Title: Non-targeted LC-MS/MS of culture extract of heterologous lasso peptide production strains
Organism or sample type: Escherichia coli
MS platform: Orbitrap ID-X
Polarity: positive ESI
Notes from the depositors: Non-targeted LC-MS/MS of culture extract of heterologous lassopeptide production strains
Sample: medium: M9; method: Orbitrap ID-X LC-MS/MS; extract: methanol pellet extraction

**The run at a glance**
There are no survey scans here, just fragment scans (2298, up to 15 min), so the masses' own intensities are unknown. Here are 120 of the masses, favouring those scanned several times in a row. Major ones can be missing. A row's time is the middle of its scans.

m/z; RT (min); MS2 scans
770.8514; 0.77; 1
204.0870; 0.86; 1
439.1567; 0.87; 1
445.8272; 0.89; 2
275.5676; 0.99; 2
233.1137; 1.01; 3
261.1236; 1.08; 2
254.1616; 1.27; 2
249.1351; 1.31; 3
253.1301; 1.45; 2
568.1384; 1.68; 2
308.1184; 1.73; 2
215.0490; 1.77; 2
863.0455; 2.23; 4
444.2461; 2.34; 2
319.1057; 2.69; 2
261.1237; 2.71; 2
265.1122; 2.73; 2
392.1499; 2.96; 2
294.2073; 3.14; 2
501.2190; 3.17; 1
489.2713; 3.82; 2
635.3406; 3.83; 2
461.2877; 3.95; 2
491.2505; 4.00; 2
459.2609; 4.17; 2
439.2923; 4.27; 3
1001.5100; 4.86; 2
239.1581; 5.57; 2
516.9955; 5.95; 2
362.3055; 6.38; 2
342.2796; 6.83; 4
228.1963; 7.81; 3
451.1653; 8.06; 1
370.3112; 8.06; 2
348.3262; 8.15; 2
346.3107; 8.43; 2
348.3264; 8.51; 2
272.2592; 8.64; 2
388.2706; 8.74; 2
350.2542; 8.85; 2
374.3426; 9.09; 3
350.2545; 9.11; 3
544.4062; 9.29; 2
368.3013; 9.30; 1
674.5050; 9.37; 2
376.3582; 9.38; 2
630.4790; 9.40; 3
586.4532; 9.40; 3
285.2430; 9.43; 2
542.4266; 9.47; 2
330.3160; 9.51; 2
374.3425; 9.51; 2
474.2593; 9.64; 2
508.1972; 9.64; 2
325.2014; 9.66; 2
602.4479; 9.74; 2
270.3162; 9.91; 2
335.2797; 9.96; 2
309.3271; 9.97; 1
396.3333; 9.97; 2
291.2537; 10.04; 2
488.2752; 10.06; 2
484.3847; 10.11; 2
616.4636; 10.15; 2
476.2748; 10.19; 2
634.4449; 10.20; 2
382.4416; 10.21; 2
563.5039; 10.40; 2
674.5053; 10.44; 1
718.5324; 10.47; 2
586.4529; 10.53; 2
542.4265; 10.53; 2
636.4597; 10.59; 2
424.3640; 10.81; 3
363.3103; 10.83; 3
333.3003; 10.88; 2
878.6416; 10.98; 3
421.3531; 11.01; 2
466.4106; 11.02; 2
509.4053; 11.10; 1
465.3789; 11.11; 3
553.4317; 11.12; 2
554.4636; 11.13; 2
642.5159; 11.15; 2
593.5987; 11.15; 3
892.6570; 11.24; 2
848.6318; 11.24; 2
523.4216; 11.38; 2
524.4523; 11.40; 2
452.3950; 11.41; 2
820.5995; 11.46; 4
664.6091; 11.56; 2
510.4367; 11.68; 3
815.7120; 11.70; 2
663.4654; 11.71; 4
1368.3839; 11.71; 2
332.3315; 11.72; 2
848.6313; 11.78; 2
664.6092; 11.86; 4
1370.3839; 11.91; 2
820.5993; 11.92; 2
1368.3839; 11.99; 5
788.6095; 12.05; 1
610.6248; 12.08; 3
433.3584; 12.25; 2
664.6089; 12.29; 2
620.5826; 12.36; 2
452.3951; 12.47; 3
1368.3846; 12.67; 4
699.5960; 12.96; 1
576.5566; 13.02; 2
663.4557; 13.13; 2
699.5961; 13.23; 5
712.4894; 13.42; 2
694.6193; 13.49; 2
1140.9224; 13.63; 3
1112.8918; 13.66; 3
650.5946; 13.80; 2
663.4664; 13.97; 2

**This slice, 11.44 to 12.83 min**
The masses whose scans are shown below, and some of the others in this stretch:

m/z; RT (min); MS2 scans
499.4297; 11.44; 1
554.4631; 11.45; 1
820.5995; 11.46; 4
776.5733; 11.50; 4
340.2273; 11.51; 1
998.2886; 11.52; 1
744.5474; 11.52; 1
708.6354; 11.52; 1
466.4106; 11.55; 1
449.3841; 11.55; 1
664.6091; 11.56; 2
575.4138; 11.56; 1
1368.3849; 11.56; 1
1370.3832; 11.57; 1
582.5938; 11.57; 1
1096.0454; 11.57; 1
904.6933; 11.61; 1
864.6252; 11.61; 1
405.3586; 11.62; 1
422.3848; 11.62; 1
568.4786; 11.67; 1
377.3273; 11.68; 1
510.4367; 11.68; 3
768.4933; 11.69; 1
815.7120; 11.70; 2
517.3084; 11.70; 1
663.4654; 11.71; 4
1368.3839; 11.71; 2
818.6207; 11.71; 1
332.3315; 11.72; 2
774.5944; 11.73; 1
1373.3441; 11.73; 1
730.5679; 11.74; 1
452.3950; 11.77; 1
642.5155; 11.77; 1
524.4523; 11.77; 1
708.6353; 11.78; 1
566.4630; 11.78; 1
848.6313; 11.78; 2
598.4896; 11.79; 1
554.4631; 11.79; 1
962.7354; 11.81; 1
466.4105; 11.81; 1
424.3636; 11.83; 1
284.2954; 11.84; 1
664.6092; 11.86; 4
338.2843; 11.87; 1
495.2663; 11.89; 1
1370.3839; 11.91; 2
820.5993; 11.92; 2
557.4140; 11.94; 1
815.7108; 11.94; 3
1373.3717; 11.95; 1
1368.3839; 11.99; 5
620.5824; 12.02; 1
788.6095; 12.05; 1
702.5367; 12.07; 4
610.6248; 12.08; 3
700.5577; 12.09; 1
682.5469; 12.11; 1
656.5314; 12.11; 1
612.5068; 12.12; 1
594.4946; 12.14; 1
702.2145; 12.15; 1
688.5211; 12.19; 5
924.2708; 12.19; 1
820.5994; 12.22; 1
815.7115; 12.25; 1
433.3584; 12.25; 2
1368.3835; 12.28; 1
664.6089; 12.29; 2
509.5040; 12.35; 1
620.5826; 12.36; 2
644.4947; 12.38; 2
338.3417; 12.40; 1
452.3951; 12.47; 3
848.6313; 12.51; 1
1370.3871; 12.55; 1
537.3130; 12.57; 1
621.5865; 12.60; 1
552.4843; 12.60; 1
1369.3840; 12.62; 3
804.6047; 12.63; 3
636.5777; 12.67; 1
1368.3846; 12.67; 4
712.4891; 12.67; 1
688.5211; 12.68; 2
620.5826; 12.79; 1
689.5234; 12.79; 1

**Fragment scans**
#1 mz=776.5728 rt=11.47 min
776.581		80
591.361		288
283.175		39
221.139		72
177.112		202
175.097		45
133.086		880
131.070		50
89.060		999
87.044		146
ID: Ion formula probably C38H82NO14+. Likely class: Organooxygen compounds.
Fragment ions: 87.044 C4H7O2+ | 89.060 C4H9O2+ | 131.070 C6H11O3+ | 133.086 C6H13O3+ | 175.097 C8H15O4+ | 177.112 C8H17O4+ | 221.139 C10H21O5+ | 776.581 precursor
Possible structures for C38H78O14 [M+NH4]+ (probability): CCCCCCCCCCCCOCCOCCOCCOCCOCCOCCOCCOCCOCCOCCOCCOCCOCCO: 0.42 | not listed: 0.58

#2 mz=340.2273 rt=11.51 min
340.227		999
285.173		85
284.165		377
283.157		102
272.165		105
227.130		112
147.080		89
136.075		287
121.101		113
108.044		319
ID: Likely formula C22H29NO2 ([M+H]+, ion C22H30NO2+).
Fragment ions: 108.044 C6H6NO+ | 121.101 C9H13+ | 136.075 C8H10NO+ | 147.080 C10H11O+ (loss of C12H19NO) | 227.130 C15H17NO+• | 272.165 C17H22NO2+ (loss of C5H8) | 283.157 C18H21NO2+• | 284.165 C18H22NO2+ (loss of C4H8) | 285.173 C18H23NO2+• | 340.227 precursor
Possible structures for C22H29NO2 [M+H]+ (probability): CCOc1ccc(N=C2C=C(C(C)(C)C)C(=O)C(C(C)(C)C)=C2)cc1 (in silico): 0.17 | not listed: 0.83

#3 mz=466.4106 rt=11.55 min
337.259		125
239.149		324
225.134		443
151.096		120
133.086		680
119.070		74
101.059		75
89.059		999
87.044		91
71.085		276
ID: [M+NH4]+ of C25H52O6; a weak lead is CCCCCCCCCCCCCCCOCCOCCOCCOCCOCCO or something close to it.
Fragment ions: 71.085 C5H11+ | 87.044 C4H7O2+ | 101.059 C5H9O2+ | 119.070 C5H11O3+ | 151.096 C6H15O4+ | 225.134 C9H21O6+ | 239.149 C10H23O6+ | 337.259 C17H37O6+ (loss of C8H19N)

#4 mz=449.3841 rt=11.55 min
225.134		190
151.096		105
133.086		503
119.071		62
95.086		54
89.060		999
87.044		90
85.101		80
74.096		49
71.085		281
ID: Appears at about the same time as scan 3, and together they fit one molecule, C25H52O6, as [M+NH4]+ there and [M+H]+ here. So this ion is probably C25H53O6+.
Fragment ions: 71.085 C5H11+ | 85.101 C6H13+ | 87.044 C4H7O2+ | 95.086 C7H11+ | 119.071 C5H11O3+ | 151.096 C6H15O4+

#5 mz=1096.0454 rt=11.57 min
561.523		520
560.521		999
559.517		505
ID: Composition C68H136N4NaO4+; not identified further. This ion alone may not settle the call. Much of the strong signal is not assigned to this ion.

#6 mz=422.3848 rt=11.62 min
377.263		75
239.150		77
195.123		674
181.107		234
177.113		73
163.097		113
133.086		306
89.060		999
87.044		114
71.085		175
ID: Ion formula probably C23H52NO5+.
Fragment ions: 71.085 C5H11+ | 87.044 C4H7O2+ | 163.097 C7H15O4+ | 181.107 C7H17O5+ | 195.123 C8H19O5+

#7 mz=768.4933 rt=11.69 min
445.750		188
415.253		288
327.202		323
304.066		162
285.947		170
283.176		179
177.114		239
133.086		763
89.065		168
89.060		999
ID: Ion formula probably C41H70NO12+. This scan alone may not settle the call.
Fragment ions: 283.176 C12H27O7+ | 304.066 C11H14NO9+ | 327.202 C14H31O8+ | 415.253 C18H39O10+
Possible structures for C41H66O12 [M+NH4]+ (probability): Monactin, CCC1CC2CCC(O2)C(C)C(=O)OC(C)CC2CCC(O2)C(C)C(=O)OC(C)CC2CCC(O2)C(C)C(=O)OC(C)CC2CCC(O2)C(C)C(=O)O1: 0.41 | not listed: 0.59

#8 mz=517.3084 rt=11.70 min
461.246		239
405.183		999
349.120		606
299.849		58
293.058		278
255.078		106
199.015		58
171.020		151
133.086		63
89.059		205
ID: Mass differences fit C4H8 to 461.246. Low-mass fragments fit 133.086 C6H13O3+, 89.059 C4H9O2+. Ranked ion formulas (unconfirmed): C30H46O5P+ 0.45.

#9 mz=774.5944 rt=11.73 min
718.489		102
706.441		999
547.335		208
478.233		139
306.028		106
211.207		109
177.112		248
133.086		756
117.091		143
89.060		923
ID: Likely formula C39H80O13 ([M+NH4]+, ion C39H84NO13+).
Fragment ions: 89.060 C4H9O2+ | 117.091 C6H13O2+ | 133.086 C6H13O3+ | 177.112 C8H17O4+
Possible structures for C39H80O13 [M+NH4]+ (probability): CCCCCCCCCCCCCCCOCCOCCOCCOCCOCCOCCOCCOCCOCCOCCOCCOCCO: 0.25 | not listed: 0.75

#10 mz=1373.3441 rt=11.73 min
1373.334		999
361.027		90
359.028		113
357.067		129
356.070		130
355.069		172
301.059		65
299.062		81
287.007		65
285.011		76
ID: Unassigned.

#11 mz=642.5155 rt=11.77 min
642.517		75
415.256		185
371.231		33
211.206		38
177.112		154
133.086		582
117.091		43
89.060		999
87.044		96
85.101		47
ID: Likely formula C33H68O10 ([M+NH4]+, ion C33H72NO10+).
Fragment ions: 85.101 C6H13+ | 87.044 C4H7O2+ | 89.060 C4H9O2+ | 117.091 C6H13O2+ | 133.086 C6H13O3+ | 177.112 C8H17O4+ | 642.517 precursor
Possible structures for C33H68O10 [M+NH4]+ (probability): CCCCCCCCCCCCCCCOCCOCCOCCOCCOCCOCCOCCOCCOCCO: 0.46 | CCCCCCCCCCCCCC(C)OCCOCCOCCOCCOCCOCCOCCOCCOCCO (in silico): 0.03 | not listed: 0.51

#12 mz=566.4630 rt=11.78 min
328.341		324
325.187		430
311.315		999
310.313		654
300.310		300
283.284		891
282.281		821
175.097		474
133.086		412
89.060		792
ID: Ion formula probably C30H64NO8+.

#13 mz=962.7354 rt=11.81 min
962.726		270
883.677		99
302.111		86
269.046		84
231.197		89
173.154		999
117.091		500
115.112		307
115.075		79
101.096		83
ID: Ion formula probably C49H104NO16+.
Fragment ions: 101.096 C6H13O+ | 115.075 C6H11O2+ | 115.112 C7H15O+ | 117.091 C6H13O2+ | 173.154 C10H21O2+ | 962.726 precursor
Possible structures for C49H100O16 [M+NH4]+ (probability): CCCCOCC(C)OCC(C)OCC(C)OCC(C)OCC(C)OCC(C)OCC(C)OCC(C)OCC(C)OCC(C)OCC(C)OCC(C)OCC(C)OCC(C)OCC(C)O (in silico): 0.13 | not listed: 0.87

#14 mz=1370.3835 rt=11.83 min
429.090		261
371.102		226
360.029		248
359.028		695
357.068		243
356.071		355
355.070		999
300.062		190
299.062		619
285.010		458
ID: Reads as siloxane background ion.

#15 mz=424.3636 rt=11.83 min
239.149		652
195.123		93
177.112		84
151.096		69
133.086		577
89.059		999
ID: Likely Laureth-5, CCCCCCCCCCCCOCCOCCOCCOCCOCCO or a close isomer (C22H46O6, [M+NH4]+). Likely class: Organooxygen compounds.
Fragment ions: 151.096 C6H15O4+ | 195.123 C8H19O5+ | 239.149 C10H23O6+ (loss of C12H27N)
Possible structures for C22H46O6 [M+NH4]+ (probability): Laureth-5, CCCCCCCCCCCCOCCOCCOCCOCCOCCO: 0.24 | CCCCCCCCCCC(C)OCCOCCOCCOCCOCCO: 0.17 | CCCCCCCCCC(CC)OCCOCCOCCOCCOCCO: 0.09 | CCCCCCCC(CCCC)OCCOCCOCCOCCOCCO: 0.04 | not listed: 0.46

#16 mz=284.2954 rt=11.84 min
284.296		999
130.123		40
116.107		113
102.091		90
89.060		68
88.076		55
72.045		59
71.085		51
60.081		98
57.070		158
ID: Composition C18H38NO+; not identified further. May be an in-source fragment.
Fragment ions: 57.070 C4H9+ | 60.081 C3H10N+ | 71.085 C5H11+ | 72.045 C3H6NO+ | 88.076 C4H10NO+ (loss of C14H28) | 102.091 C5H12NO+ (loss of C13H26) | 116.107 C6H14NO+ (loss of C12H24) | 130.123 C7H16NO+ (loss of C11H22) | 284.296 precursor

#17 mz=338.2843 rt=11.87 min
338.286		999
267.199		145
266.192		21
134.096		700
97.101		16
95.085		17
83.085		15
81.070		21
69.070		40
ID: Ion formula probably C24H36N+. This scan alone may not settle the call.
Fragment ions: 69.070 C5H9+ | 134.096 C9H12N+ | 267.199 C19H25N+• | 338.286 precursor

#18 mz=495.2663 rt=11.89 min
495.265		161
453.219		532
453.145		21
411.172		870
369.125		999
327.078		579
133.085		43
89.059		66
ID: Likely formula C30H39O4P ([M+H]+, ion C30H40O4P+).
Fragment ions: 327.078 C18H16O4P+ (loss of C12H24) | 369.125 C21H22O4P+ (loss of C9H18) | 411.172 C24H28O4P+ (loss of C6H12) | 453.219 C27H34O4P+ (loss of C3H6) | 495.265 precursor
Possible structures for C30H39O4P [M+H]+ (probability): bis[2,6-di(propan-2-yl)phenyl] phenyl phosphate, CC(C)c1cccc(C(C)C)c1OP(=O)(Oc1ccccc1)Oc1c(C(C)C)cccc1C(C)C: 0.25 | bis[2,4-di(propan-2-yl)phenyl] phenyl phosphate, CC(C)c1ccc(OP(=O)(Oc2ccccc2)Oc2ccc(C(C)C)cc2C(C)C)c(C(C)C)c1: 0.13 | CC(C)c1ccc(OP(=O)(Oc2ccccc2)Oc2ccc(C(C)C)c(C(C)C)c2)cc1C(C)C (in silico): 0.03 | not listed: 0.59

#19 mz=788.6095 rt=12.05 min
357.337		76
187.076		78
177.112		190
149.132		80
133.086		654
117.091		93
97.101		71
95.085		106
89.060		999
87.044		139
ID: [M+NH4]+ of C40H82O13; a weak lead is CCCCCCCCCCCCCCCCOCCOCCOCCOCCOCCOCCOCCOCCOCCOCCOCCOCCO or something close to it. Likely class: Organooxygen compounds.
Fragment ions: 87.044 C4H7O2+ | 89.060 C4H9O2+ | 95.085 C7H11+ | 97.101 C7H13+ | 117.091 C6H13O2+ | 133.086 C6H13O3+ | 149.132 C11H17+ | 177.112 C8H17O4+ | 187.076 C12H11O2+ | 357.337 C22H45O3+
Possible structures for C40H82O13 [M+NH4]+ (probability): CCCCCCCCCCCCCCCCOCCOCCOCCOCCOCCOCCOCCOCCOCCOCCOCCOCCO: 0.38 | CCCCCCCCC(CCCCCC)COCCOCCOCCOCCOCCOCCOCCOCCOCCOCCOCCOCCO: 0.05 | CCCCCCCCCCCCC(CC)COCCOCCOCCOCCOCCOCCOCCOCCOCCOCCOCCOCCO: 0.04 | not listed: 0.53

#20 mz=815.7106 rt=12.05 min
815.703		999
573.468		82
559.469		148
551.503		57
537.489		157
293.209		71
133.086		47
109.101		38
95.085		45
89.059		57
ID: Low-mass fragments fit 133.086 C6H13O3+, 109.101 C8H13+, 95.085 C7H11+, 89.059 C4H9O2+.

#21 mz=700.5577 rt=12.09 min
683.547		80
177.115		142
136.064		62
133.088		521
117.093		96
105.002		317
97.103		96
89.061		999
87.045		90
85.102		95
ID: Ion formula probably C36H78NO11+.

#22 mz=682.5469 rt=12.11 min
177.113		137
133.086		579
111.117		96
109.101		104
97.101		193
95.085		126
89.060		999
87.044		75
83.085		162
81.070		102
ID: [M+NH4]+ of C36H72O10; a weak lead is CCCCCCCCC=CCCCCCCCCOCCOCCOCCOCCOCCOCCOCCOCCOCCO or something close to it. Likely class: Organooxygen compounds.
Fragment ions: 81.070 C6H9+ | 83.085 C6H11+ | 87.044 C4H7O2+ | 95.085 C7H11+ | 97.101 C7H13+ | 109.101 C8H13+ | 111.117 C8H15+

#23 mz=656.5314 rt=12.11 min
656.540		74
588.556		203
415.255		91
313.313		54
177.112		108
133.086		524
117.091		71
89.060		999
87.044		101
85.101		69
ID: Likely formula C34H70O10 ([M+NH4]+, ion C34H74NO10+).
Fragment ions: 85.101 C6H13+ | 87.044 C4H7O2+ | 117.091 C6H13O2+ | 415.255 C18H39O10+
Possible structures for C34H70O10 [M+NH4]+ (probability): CCCCCCCCCCCCCCCCOCCOCCOCCOCCOCCOCCOCCOCCOCCO: 0.24 | not listed: 0.76

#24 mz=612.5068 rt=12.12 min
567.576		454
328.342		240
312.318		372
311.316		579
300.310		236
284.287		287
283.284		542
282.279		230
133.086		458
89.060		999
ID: Ion formula probably C32H70NO9+. Much of the strong signal is not assigned to this ion.

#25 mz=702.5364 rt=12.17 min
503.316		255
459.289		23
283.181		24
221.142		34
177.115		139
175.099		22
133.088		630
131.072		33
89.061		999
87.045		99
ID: Ion formula probably C35H76NO12+.

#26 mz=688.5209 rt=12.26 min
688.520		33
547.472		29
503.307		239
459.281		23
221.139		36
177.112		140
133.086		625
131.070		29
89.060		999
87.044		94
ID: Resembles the [M+NH4]+ spectrum of Polidocanol (CCCCCCCCCCCCOCCOCCOCCOCCOCCOCCOCCOCCOCCO, m/z 600.4681); the precursor differs by +C4H8O2. That gives C34H70O12 ([M+NH4]+). The link is tentative.
Fragment ions: 87.044 C4H7O2+ | 89.060 C4H9O2+ | 131.070 C6H11O3+ | 133.086 C6H13O3+ | 177.112 C8H17O4+ | 221.139 C10H21O5+ | 459.281 C20H43O11+ | 503.307 C22H47O12+ (loss of C12H27N) | 688.520 precursor

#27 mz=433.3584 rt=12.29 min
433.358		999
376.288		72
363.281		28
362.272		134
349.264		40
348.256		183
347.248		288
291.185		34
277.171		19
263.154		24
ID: Ion formula probably C30H45N2+.
Fragment ions: 263.154 C18H19N2+ (loss of C12H26) | 277.171 C19H21N2+ (loss of C11H24) | 291.185 C20H23N2+ (loss of C10H22) | 347.248 C24H31N2+ (loss of C6H14) | 348.256 C24H32N2+• | 349.264 C24H33N2+ (loss of C6H12) | 362.272 C25H34N2+• | 376.288 C26H36N2+• | 433.358 precursor
Possible structures for C30H44N2 [M+H]+ (probability): 1,2,3-trihexylphenazine, CCCCCCc1cc2nc3ccccc3nc2c(CCCCCC)c1CCCCCC: 0.04 | 2,3,4-trihexyl-1,10-phenanthroline, CCCCCCc1nc2c(ccc3cccnc32)c(CCCCCC)c1CCCCCC: 0.03 | 2,3,4,7,8,9-hexapropyl-1,10-phenanthroline, CCCc1nc2c(ccc3c(CCC)c(CCC)c(CCC)nc32)c(CCC)c1CCC: 0.03 | not listed: 0.90

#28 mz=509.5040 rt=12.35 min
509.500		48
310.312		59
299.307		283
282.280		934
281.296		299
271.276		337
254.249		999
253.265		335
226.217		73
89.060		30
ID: Likely formula C32H64N2O2 ([M+H]+, ion C32H65N2O2+).

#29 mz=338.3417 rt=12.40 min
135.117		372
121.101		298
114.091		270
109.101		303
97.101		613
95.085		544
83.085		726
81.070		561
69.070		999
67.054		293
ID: FA 22:1 amide, C22H43NO, [M+H]+ (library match). Compound class: fatty acid amide.
Fragment ions: 67.054 C5H7+ | 69.070 C5H9+ | 81.070 C6H9+ | 83.085 C6H11+ | 95.085 C7H11+ | 97.101 C7H13+ | 109.101 C8H13+ | 114.091 C6H12NO+ | 121.101 C9H13+ | 135.117 C10H15+

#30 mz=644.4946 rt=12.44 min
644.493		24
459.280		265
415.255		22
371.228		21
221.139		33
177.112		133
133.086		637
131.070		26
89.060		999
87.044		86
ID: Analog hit: Polidocanol | CCCCCCCCCCCCOCCOCCOCCOCCOCCOCCOCCOCCOCCO | [M+NH4]+ | delta +44.0262 | +C2H4O. That gives C32H66O11 ([M+NH4]+). The formula is firmer than the structure.
Fragment ions: 87.044 C4H7O2+ | 89.060 C4H9O2+ | 131.070 C6H11O3+ | 133.086 C6H13O3+ | 177.112 C8H17O4+ | 221.139 C10H21O5+ | 371.228 C16H35O9+ | 415.255 C18H39O10+ | 459.280 C20H43O11+ (loss of C12H27N) | 644.493 precursor

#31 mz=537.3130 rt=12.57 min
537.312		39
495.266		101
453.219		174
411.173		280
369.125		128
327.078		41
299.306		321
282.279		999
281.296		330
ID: Mass differences fit C3H6 to 495.266. Ranked ion formulas (unconfirmed): C23H45N4O10+ 0.12.

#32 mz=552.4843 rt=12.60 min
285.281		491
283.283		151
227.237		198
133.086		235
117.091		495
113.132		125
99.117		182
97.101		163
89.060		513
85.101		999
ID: Likely formula C30H62O7 ([M+NH4]+, ion C30H66NO7+). Likely class: Organooxygen compounds.
Fragment ions: 85.101 C6H13+ | 97.101 C7H13+ | 99.117 C7H15+ | 113.132 C8H17+ | 117.091 C6H13O2+ | 227.237 C15H31O+

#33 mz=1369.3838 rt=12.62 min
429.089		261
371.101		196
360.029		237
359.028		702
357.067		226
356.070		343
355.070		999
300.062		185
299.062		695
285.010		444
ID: Reads as siloxane background ion.

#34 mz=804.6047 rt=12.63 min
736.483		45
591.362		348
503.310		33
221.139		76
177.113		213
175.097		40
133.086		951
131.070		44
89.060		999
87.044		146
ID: Ion formula probably C40H86NO14+.
Fragment ions: 87.044 C4H7O2+ | 89.060 C4H9O2+ | 131.070 C6H11O3+ | 133.086 C6H13O3+ | 177.113 C8H17O4+ | 221.139 C10H21O5+
Possible structures for C40H82O14 [M+NH4]+ (probability): CCCCCCCCCCCCCCOCCOCCOCCOCCOCCOCCOCCOCCOCCOCCOCCOCCOCCO: 0.42 | not listed: 0.58

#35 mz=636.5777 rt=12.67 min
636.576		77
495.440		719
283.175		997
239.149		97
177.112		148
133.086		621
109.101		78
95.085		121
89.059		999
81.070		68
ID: Ion formula probably C36H78NO7+.
Fragment ions: 81.070 C6H9+ | 95.085 C7H11+ | 109.101 C8H13+ | 239.149 C10H23O6+ | 283.175 C12H27O7+ | 636.576 precursor
Possible structures for C36H74O7 [M+NH4]+ (probability): CCCCCCCCCCCCOCCOCCOCCOCCOCCOCCOCCCCCCCCCCCC: 0.09 | CCCCCCCCCCCCCCCCCCCCCCCCOCCOCCOCCOCCOCCOCCO (in silico): 0.08 | not listed: 0.83

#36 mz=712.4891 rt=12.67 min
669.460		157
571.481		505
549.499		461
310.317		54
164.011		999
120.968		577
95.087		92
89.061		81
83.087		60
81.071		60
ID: Likely formula C37H72NO8P ([M+Na]+, ion C37H72NNaO8P+).
Fragment ions: 120.968 C2H2O4P+ | 549.499 C32H70O4P+ (loss of C5H2NNaO4) | 571.481 C32H69NaO4P+ (loss of C5H3NO4)

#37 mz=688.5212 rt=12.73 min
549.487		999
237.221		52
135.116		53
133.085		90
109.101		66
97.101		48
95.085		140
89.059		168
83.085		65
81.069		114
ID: Ion formula probably C34H74NO12+. This scan alone may not settle the call. Much of the strong signal is not assigned to this ion.

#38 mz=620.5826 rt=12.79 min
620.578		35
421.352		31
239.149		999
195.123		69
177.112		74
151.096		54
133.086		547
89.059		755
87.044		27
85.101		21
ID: Low-mass fragments fit 151.096 C6H15O4+, 133.086 C6H13O3+, 89.059 C4H9O2+.

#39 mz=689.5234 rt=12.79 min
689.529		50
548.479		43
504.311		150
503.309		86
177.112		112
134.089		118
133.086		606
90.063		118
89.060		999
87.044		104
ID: Ion formula probably C34H74NO12+. What was isolated is the M+1 isotope of that ion.

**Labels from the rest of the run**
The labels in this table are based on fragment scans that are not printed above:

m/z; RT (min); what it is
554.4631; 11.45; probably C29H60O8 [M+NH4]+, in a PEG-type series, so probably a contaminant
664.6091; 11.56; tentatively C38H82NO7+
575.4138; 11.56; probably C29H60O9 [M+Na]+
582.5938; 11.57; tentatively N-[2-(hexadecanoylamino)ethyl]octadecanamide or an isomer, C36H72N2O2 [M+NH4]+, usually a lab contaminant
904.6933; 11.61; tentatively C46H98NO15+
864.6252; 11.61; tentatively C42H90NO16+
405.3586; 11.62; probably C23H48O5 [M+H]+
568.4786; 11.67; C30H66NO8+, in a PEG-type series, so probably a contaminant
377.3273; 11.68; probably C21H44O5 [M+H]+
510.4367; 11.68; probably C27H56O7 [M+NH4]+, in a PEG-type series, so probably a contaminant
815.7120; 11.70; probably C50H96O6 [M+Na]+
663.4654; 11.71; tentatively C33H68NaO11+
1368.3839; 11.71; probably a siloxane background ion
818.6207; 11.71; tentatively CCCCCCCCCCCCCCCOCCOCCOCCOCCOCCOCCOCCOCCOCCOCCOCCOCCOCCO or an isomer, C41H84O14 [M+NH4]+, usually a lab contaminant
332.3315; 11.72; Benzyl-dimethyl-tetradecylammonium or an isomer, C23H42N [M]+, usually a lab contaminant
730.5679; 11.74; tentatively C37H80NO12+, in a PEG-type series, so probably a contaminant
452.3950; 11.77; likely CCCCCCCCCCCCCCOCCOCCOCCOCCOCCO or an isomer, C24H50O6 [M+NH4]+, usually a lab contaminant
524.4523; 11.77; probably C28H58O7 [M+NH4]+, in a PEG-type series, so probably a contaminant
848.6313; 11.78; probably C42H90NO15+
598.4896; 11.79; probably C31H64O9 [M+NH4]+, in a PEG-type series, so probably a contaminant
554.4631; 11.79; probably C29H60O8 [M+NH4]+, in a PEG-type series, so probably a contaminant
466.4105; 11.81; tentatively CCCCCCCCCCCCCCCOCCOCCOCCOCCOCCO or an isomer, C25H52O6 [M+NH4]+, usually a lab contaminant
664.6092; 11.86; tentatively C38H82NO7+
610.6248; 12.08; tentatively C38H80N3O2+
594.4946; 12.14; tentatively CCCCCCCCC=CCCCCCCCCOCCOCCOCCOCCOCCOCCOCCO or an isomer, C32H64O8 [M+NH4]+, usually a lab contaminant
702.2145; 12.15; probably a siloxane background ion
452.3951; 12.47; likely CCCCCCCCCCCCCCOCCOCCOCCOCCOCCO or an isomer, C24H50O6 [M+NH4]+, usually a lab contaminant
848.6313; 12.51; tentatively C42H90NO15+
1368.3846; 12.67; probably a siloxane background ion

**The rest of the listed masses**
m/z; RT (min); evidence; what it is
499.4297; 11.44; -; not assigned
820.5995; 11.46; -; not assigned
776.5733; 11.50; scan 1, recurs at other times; tentatively C38H82NO14+ (perhaps background, or a peak's tail)
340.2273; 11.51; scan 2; probably C22H29NO2 [M+H]+
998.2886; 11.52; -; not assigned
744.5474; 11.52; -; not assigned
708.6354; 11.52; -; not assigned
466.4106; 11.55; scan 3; tentatively CCCCCCCCCCCCCCCOCCOCCOCCOCCOCCO or an isomer, C25H52O6 [M+NH4]+, usually a lab contaminant
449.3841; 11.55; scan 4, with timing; probably [M+H]+ of the molecule that gives 466.4106 (tentatively CCCCCCCCCCCCCCCOCCOCCOCCOCCOCCO or an isomer), usually a lab contaminant
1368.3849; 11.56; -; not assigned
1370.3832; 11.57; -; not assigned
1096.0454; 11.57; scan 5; probably C68H136N4NaO4+ (the spectrum may be mixed)
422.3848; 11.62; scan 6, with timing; probably [M+NH4]+ of the molecule that gives 405.3586 (C23H48O5)
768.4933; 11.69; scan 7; tentatively C41H70NO12+
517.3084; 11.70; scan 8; not assigned
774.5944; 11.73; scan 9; probably C39H80O13 [M+NH4]+, in a PEG-type series, so probably a contaminant
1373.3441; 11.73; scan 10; not assigned
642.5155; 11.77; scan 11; probably C33H68O10 [M+NH4]+, in a PEG-type series, so probably a contaminant
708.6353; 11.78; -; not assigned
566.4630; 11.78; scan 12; tentatively C30H64NO8+
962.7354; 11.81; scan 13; tentatively C49H104NO16+
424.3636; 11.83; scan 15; likely Laureth-5 or an isomer, C22H46O6 [M+NH4]+, usually a lab contaminant
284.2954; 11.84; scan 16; C18H38NO+
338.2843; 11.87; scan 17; tentatively C24H36N+
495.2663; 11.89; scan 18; probably C30H39O4P [M+H]+
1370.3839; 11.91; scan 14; probably a siloxane background ion
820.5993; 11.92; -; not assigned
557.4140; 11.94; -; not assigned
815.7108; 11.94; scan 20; not assigned
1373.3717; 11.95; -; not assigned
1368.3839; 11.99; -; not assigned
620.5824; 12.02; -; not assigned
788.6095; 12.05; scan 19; tentatively CCCCCCCCCCCCCCCCOCCOCCOCCOCCOCCOCCOCCOCCOCCOCCOCCOCCO or an isomer, C40H82O13 [M+NH4]+, usually a lab contaminant
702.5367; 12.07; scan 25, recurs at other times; tentatively C35H76NO12+ (perhaps background, or a peak's tail)
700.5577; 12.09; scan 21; tentatively C36H78NO11+, in a PEG-type series, so probably a contaminant
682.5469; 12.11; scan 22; tentatively CCCCCCCCC=CCCCCCCCCOCCOCCOCCOCCOCCOCCOCCOCCOCCO or an isomer, C36H72O10 [M+NH4]+, usually a lab contaminant
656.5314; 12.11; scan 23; probably C34H70O10 [M+NH4]+, in a PEG-type series, so probably a contaminant
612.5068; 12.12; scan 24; tentatively C32H70NO9+ (the spectrum may be mixed), in a PEG-type series, so probably a contaminant
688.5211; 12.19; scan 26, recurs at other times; probably C34H70O12 [M+NH4]+ (perhaps background, or a peak's tail)
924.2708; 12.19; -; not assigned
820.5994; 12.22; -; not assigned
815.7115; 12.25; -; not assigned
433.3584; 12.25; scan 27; tentatively C30H45N2+
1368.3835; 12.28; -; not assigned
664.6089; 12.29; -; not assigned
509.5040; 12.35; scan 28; probably C32H64N2O2 [M+H]+
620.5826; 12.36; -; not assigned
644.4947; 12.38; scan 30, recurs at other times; probably C32H66O11 [M+NH4]+ (perhaps background, or a peak's tail)
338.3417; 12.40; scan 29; putatively FA 22:1 amide, C22H43NO [M+H]+, usually a lab contaminant
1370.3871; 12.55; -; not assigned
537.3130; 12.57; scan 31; not assigned
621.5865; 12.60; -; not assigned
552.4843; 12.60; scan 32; probably C30H62O7 [M+NH4]+
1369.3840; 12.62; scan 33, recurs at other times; probably a siloxane background ion (perhaps background, or a peak's tail)
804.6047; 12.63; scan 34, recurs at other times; tentatively C40H86NO14+ (perhaps background, or a peak's tail)
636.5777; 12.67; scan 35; tentatively C36H78NO7+
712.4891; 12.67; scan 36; probably C37H72NO8P [M+Na]+
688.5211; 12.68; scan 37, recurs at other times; tentatively C34H74NO12+ (the spectrum may be mixed) (perhaps background, or a peak's tail)
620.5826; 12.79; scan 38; not assigned
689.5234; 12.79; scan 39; perhaps an isotope peak of C34H74NO12+

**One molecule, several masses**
- At 11.55 min, 2 masses probably come from one molecule, tentatively CCCCCCCCCCCCCCCOCCOCCOCCOCCOCCO or an isomer (C25H52O6), usually a lab contaminant: 466.4106 [M+NH4]+ and 449.3841 [M+H]+.
- At 11.62 min, 2 masses probably come from one molecule, C23H48O5: 405.3586 [M+H]+ and 422.3848 [M+NH4]+.